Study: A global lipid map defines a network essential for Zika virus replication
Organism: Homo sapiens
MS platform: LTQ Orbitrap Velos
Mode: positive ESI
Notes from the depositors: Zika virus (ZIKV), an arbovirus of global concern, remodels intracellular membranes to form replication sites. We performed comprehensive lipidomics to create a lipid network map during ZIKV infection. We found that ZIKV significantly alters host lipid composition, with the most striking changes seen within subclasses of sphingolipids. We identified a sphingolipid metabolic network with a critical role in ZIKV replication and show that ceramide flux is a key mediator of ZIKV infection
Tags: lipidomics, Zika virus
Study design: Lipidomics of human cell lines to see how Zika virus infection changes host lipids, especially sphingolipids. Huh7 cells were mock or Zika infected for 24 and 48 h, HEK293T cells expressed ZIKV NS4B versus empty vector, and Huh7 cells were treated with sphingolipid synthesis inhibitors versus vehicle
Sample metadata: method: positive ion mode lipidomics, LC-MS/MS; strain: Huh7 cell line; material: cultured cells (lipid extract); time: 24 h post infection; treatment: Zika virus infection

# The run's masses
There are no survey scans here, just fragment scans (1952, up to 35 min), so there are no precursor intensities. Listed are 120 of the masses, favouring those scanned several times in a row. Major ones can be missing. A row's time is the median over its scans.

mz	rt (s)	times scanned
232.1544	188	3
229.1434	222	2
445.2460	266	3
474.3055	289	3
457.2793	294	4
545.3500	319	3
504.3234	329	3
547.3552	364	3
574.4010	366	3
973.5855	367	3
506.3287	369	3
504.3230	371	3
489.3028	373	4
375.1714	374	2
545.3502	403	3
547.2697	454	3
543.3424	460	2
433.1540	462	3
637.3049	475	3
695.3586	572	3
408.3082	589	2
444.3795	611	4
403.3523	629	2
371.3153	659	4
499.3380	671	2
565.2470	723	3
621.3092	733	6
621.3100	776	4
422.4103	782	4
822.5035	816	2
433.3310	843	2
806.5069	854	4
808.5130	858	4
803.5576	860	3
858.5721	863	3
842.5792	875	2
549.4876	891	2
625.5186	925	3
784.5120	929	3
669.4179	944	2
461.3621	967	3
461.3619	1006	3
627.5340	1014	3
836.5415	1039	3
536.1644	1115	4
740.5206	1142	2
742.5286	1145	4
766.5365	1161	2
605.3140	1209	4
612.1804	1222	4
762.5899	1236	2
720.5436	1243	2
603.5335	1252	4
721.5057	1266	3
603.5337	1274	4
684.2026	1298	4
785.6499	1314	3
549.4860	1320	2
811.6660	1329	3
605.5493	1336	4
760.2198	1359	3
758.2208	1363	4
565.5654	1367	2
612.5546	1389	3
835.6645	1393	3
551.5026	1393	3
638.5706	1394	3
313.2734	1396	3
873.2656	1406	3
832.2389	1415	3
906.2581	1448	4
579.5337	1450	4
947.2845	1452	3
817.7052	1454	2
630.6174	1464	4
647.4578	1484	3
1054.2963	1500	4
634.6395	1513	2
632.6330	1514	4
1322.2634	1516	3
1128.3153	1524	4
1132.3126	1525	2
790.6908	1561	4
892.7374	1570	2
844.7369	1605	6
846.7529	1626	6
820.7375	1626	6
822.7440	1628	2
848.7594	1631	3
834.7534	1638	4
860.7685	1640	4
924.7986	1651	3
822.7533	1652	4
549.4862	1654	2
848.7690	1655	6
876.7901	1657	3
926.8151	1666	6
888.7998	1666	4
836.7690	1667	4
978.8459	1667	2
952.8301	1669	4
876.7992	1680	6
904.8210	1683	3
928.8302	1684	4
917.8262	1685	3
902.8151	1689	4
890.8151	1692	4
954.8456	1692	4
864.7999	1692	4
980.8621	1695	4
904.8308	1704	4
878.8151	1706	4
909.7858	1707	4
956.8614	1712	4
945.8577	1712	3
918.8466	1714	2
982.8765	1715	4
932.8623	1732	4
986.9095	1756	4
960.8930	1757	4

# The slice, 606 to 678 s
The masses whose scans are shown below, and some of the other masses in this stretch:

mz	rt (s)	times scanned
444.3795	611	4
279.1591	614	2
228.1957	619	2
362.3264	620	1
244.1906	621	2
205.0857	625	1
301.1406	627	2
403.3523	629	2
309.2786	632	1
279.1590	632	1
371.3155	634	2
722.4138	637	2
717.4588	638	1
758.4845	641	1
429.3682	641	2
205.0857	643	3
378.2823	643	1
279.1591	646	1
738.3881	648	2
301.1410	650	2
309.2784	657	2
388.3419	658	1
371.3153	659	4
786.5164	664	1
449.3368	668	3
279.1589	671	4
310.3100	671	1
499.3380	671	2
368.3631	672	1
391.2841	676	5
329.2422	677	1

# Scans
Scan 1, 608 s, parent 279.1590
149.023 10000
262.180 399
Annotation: Likely formula C16H22O4 ([M+H]+, ion C16H23O4+). Likely class: Benzene and substituted derivatives.
Peaks: 149.023: C8H5O3+

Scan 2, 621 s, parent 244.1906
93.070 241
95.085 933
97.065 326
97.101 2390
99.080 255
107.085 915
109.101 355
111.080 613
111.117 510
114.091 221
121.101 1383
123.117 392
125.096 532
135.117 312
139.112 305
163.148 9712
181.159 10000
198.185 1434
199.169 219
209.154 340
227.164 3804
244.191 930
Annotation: The ion is C13H26NO3+.
Peaks: 244.191: C13H26NO3+ (precursor) | 227.164: C13H23O3+ (NH3 lost) | 198.185: C12H24NO+ (CH2O2 lost) | 181.159: C12H21O+ (CH5NO2 lost) | 163.148: C12H19+ | 125.096: C8H13O+ | 121.101: C9H13+ | 111.117: C8H15+ | 111.080: C7H11O+ | 107.085: C8H11+ | 97.101: C7H13+ | 95.085: C7H11+

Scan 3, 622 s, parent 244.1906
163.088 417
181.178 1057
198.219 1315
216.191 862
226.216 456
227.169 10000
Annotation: The ion is C13H26NO3+. This scan alone may not settle the call. Much of the strong signal is not assigned to this ion.

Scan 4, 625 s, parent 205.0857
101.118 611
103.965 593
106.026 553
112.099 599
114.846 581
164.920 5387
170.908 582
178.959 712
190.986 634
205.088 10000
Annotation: Likely inorganic or metal-containing ion. This scan alone may not settle the call.

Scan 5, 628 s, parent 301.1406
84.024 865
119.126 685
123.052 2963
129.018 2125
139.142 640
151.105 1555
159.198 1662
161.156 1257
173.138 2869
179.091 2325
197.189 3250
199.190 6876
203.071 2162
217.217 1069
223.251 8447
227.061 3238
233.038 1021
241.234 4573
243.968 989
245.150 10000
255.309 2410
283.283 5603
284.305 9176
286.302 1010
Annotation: The ion is C16H22NaO4+. Another ion of the same compound would help confirm this.

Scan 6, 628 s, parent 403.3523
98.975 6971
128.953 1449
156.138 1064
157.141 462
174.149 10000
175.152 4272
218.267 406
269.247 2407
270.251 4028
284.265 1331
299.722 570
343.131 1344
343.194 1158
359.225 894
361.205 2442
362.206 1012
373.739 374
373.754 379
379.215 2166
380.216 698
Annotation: Fragments with one fitting formula: 174.149 C9H20NO2+, 156.138 C9H18NO+.

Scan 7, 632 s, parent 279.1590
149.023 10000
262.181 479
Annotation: Likely formula C16H22O4 ([M+H]+, ion C16H23O4+). Likely class: Benzene and substituted derivatives.
Structure candidates for C16H22O4 [M+H]+, most likely first: Dibutyl phthalate, CCCCOC(=O)c1ccccc1C(=O)OCCCC, p=29% | Diisobutyl phthalate, CC(C)COC(=O)c1ccccc1C(=O)OCC(C)C, p=7% | Octyl hydrogen phthalate, CCCCCCCCOC(=O)c1ccccc1C(=O)O, p=5% | not listed, p=59%
Peaks: 149.023: C8H5O3+

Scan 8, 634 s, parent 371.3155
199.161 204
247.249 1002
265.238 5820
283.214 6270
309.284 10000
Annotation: The ion is C22H43O4+. This scan alone may not settle the call. Much of the strong signal is not assigned to this ion.

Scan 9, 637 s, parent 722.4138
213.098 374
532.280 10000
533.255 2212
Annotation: [M+Na]+ of C42H57N3O6; best candidate, uncertain: Antioxidant TH-1790, Cc1cc(C(C)(C)C)c(O)c(C)c1Cn1c(=O)n(Cc2c(C)cc(C(C)(C)C)c(O)c2C)c(=O)n(Cc2c(C)cc(C(C)(C)C)c(O)c2C)c1=O. Likely class: Benzene and substituted derivatives. This scan alone may not settle the call.
Structure candidates for C42H57N3O6 [M+Na]+, most likely first: Antioxidant TH-1790, Cc1cc(C(C)(C)C)c(O)c(C)c1Cn1c(=O)n(Cc2c(C)cc(C(C)(C)C)c(O)c2C)c(=O)n(Cc2c(C)cc(C(C)(C)C)c(O)c2C)c1=O, p=53% | CCc1cc(Cn2c(=O)n(Cc3cc(CC)c(O)c(C(C)(C)C)c3)c(=O)n(Cc3cc(CC)c(O)c(C(C)(C)C)c3)c2=O)cc(C(C)(C)C)c1O, p=3% | CC(C)c1cc(Cn2c(=O)n(Cc3cc(C(C)C)c(O)c(C(C)C)c3)c(=O)n(Cc3cc(C(C)C)c(O)c(C(C)C)c3)c2=O)cc(C(C)C)c1O, p=3% | not listed, p=41%
Peaks: 533.255: C33H36NNaO4+•

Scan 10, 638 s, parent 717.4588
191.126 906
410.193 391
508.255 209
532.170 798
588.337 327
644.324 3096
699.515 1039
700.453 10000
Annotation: Appears at about the same time as scan 9, and together they fit one molecule, C42H57N3O6, as [M+Na]+ there and [M+NH4]+ here. [M+NH4]+ of C42H57N3O6; best candidate, uncertain: Antioxidant TH-1790, Cc1cc(C(C)(C)C)c(O)c(C)c1Cn1c(=O)n(Cc2c(C)cc(C(C)(C)C)c(O)c2C)c(=O)n(Cc2c(C)cc(C(C)(C)C)c(O)c2C)c1=O. This scan alone may not settle the call.
Structure candidates for C42H57N3O6 [M+NH4]+, most likely first: Antioxidant TH-1790, Cc1cc(C(C)(C)C)c(O)c(C)c1Cn1c(=O)n(Cc2c(C)cc(C(C)(C)C)c(O)c2C)c(=O)n(Cc2c(C)cc(C(C)(C)C)c(O)c2C)c1=O, p=68% | not listed, p=32%
Peaks: 700.453: C42H60N4O5+•

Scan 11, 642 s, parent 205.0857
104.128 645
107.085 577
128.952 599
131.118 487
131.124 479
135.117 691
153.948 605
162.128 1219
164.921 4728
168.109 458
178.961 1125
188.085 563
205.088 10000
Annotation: Likely inorganic or metal-containing ion. This scan alone may not settle the call.

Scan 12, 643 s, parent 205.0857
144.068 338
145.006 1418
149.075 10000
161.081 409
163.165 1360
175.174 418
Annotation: Best ion formula, uncertain: C12H13O3+. Much of the strong signal is not assigned to this ion.

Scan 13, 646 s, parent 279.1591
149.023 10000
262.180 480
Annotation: Likely formula C16H22O4 ([M+H]+, ion C16H23O4+). Likely class: Benzene and substituted derivatives.
Peaks: 149.023: C8H5O3+

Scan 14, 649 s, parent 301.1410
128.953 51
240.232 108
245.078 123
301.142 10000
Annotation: The ion is C16H22NaO4+.

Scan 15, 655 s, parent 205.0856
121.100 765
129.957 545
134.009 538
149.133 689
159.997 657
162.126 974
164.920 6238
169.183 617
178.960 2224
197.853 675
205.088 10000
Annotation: Likely inorganic or metal-containing ion. This scan alone may not settle the call.

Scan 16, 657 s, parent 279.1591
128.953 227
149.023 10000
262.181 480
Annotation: Likely formula C16H22O4 ([M+H]+, ion C16H23O4+). Likely class: Benzene and substituted derivatives.
Peaks: 149.023: C8H5O3+

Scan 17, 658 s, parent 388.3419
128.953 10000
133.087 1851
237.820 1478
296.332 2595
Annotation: Best ion formula, uncertain: C22H46NO4+.

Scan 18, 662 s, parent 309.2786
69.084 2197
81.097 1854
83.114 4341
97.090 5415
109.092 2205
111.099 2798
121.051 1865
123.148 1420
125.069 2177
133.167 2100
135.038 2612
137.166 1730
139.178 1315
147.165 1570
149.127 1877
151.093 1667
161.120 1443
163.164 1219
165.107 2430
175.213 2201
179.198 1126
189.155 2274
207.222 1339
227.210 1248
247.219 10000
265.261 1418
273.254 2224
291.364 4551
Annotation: Best ion formula, uncertain: C20H37O2+. Much of the strong signal is not assigned to this ion.

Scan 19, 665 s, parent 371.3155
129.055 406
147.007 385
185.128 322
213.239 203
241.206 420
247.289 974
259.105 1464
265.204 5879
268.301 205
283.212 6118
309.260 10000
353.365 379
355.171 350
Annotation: The ion is C22H43O4+. This scan alone may not settle the call. Much of the strong signal is not assigned to this ion.

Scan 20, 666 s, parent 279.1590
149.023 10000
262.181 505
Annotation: Likely formula C16H22O4 ([M+H]+, ion C16H23O4+). Likely class: Benzene and substituted derivatives.
Peaks: 149.023: C8H5O3+

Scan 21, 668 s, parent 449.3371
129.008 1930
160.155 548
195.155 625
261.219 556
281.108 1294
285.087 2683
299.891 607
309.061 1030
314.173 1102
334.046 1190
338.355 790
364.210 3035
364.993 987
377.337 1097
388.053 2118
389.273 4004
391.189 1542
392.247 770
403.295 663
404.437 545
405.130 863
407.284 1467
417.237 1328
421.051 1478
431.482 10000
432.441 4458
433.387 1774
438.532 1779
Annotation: Best ion formula, uncertain: C26H45N2O4+. This scan alone may not settle the call. Much of the strong signal is not assigned to this ion.

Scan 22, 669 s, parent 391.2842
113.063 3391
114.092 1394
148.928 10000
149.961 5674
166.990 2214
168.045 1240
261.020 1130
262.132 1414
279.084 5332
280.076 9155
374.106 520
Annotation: Best ion formula, uncertain: C24H39O4+. This scan alone may not settle the call. Much of the strong signal is not assigned to this ion.

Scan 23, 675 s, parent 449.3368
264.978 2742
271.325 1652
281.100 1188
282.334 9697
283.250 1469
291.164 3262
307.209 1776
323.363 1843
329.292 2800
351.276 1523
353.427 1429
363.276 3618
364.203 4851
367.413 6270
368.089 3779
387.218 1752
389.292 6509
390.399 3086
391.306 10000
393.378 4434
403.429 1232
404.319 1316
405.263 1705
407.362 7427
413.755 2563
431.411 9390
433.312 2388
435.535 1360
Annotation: Best ion formula, uncertain: C26H45N2O4+. This scan alone may not settle the call. Much of the strong signal is not assigned to this ion.

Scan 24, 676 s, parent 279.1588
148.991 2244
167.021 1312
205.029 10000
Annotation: The ion is C16H23O4+. This scan alone may not settle the call. Much of the strong signal is not assigned to this ion.

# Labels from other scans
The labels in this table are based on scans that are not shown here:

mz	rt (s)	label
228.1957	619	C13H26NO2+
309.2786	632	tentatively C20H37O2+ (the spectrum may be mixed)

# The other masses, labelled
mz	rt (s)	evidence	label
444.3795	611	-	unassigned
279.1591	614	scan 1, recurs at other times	probably C16H22O4 [M+H]+ (perhaps background, or a peak's tail)
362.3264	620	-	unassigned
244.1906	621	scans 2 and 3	C13H26NO3+
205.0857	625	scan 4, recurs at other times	probably an inorganic or metal-containing ion (perhaps background, or a peak's tail)
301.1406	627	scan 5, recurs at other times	probably C16H22NaO4+ (perhaps background, or a peak's tail)
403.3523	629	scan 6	unassigned
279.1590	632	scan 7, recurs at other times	probably C16H22O4 [M+H]+ (perhaps background, or a peak's tail)
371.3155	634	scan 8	probably C22H43O4+ (the spectrum may be mixed)
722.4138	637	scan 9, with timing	probably [M+Na]+ of the molecule that gives 717.4588 (tentatively Antioxidant TH-1790), usually a lab contaminant
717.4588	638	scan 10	tentatively Antioxidant TH-1790, C42H57N3O6 [M+NH4]+, usually a lab contaminant
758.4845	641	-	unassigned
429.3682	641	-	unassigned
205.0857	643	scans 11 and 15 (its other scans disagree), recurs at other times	probably an inorganic or metal-containing ion (perhaps background, or a peak's tail)
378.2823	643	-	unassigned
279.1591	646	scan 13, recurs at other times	probably C16H22O4 [M+H]+ (perhaps background, or a peak's tail)
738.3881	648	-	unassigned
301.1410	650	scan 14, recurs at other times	probably C16H22NaO4+ (perhaps background, or a peak's tail)
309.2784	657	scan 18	tentatively C20H37O2+ (the spectrum may be mixed)
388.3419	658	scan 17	tentatively C22H46NO4+
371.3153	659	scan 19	probably C22H43O4+ (the spectrum may be mixed)
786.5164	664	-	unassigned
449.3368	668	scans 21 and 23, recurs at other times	tentatively C26H45N2O4+ (the spectrum may be mixed) (perhaps background, or a peak's tail)
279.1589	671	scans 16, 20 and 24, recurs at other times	probably C16H22O4 [M+H]+ (perhaps background, or a peak's tail)
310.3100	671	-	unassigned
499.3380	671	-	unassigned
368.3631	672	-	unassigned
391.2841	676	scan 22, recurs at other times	tentatively C24H39O4+ (the spectrum may be mixed) (perhaps background, or a peak's tail)
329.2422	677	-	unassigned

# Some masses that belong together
- At 638 s, 2 masses probably come from one molecule, tentatively Antioxidant TH-1790 (C42H57N3O6), usually a lab contaminant: 717.4588 [M+NH4]+ and 722.4138 [M+Na]+.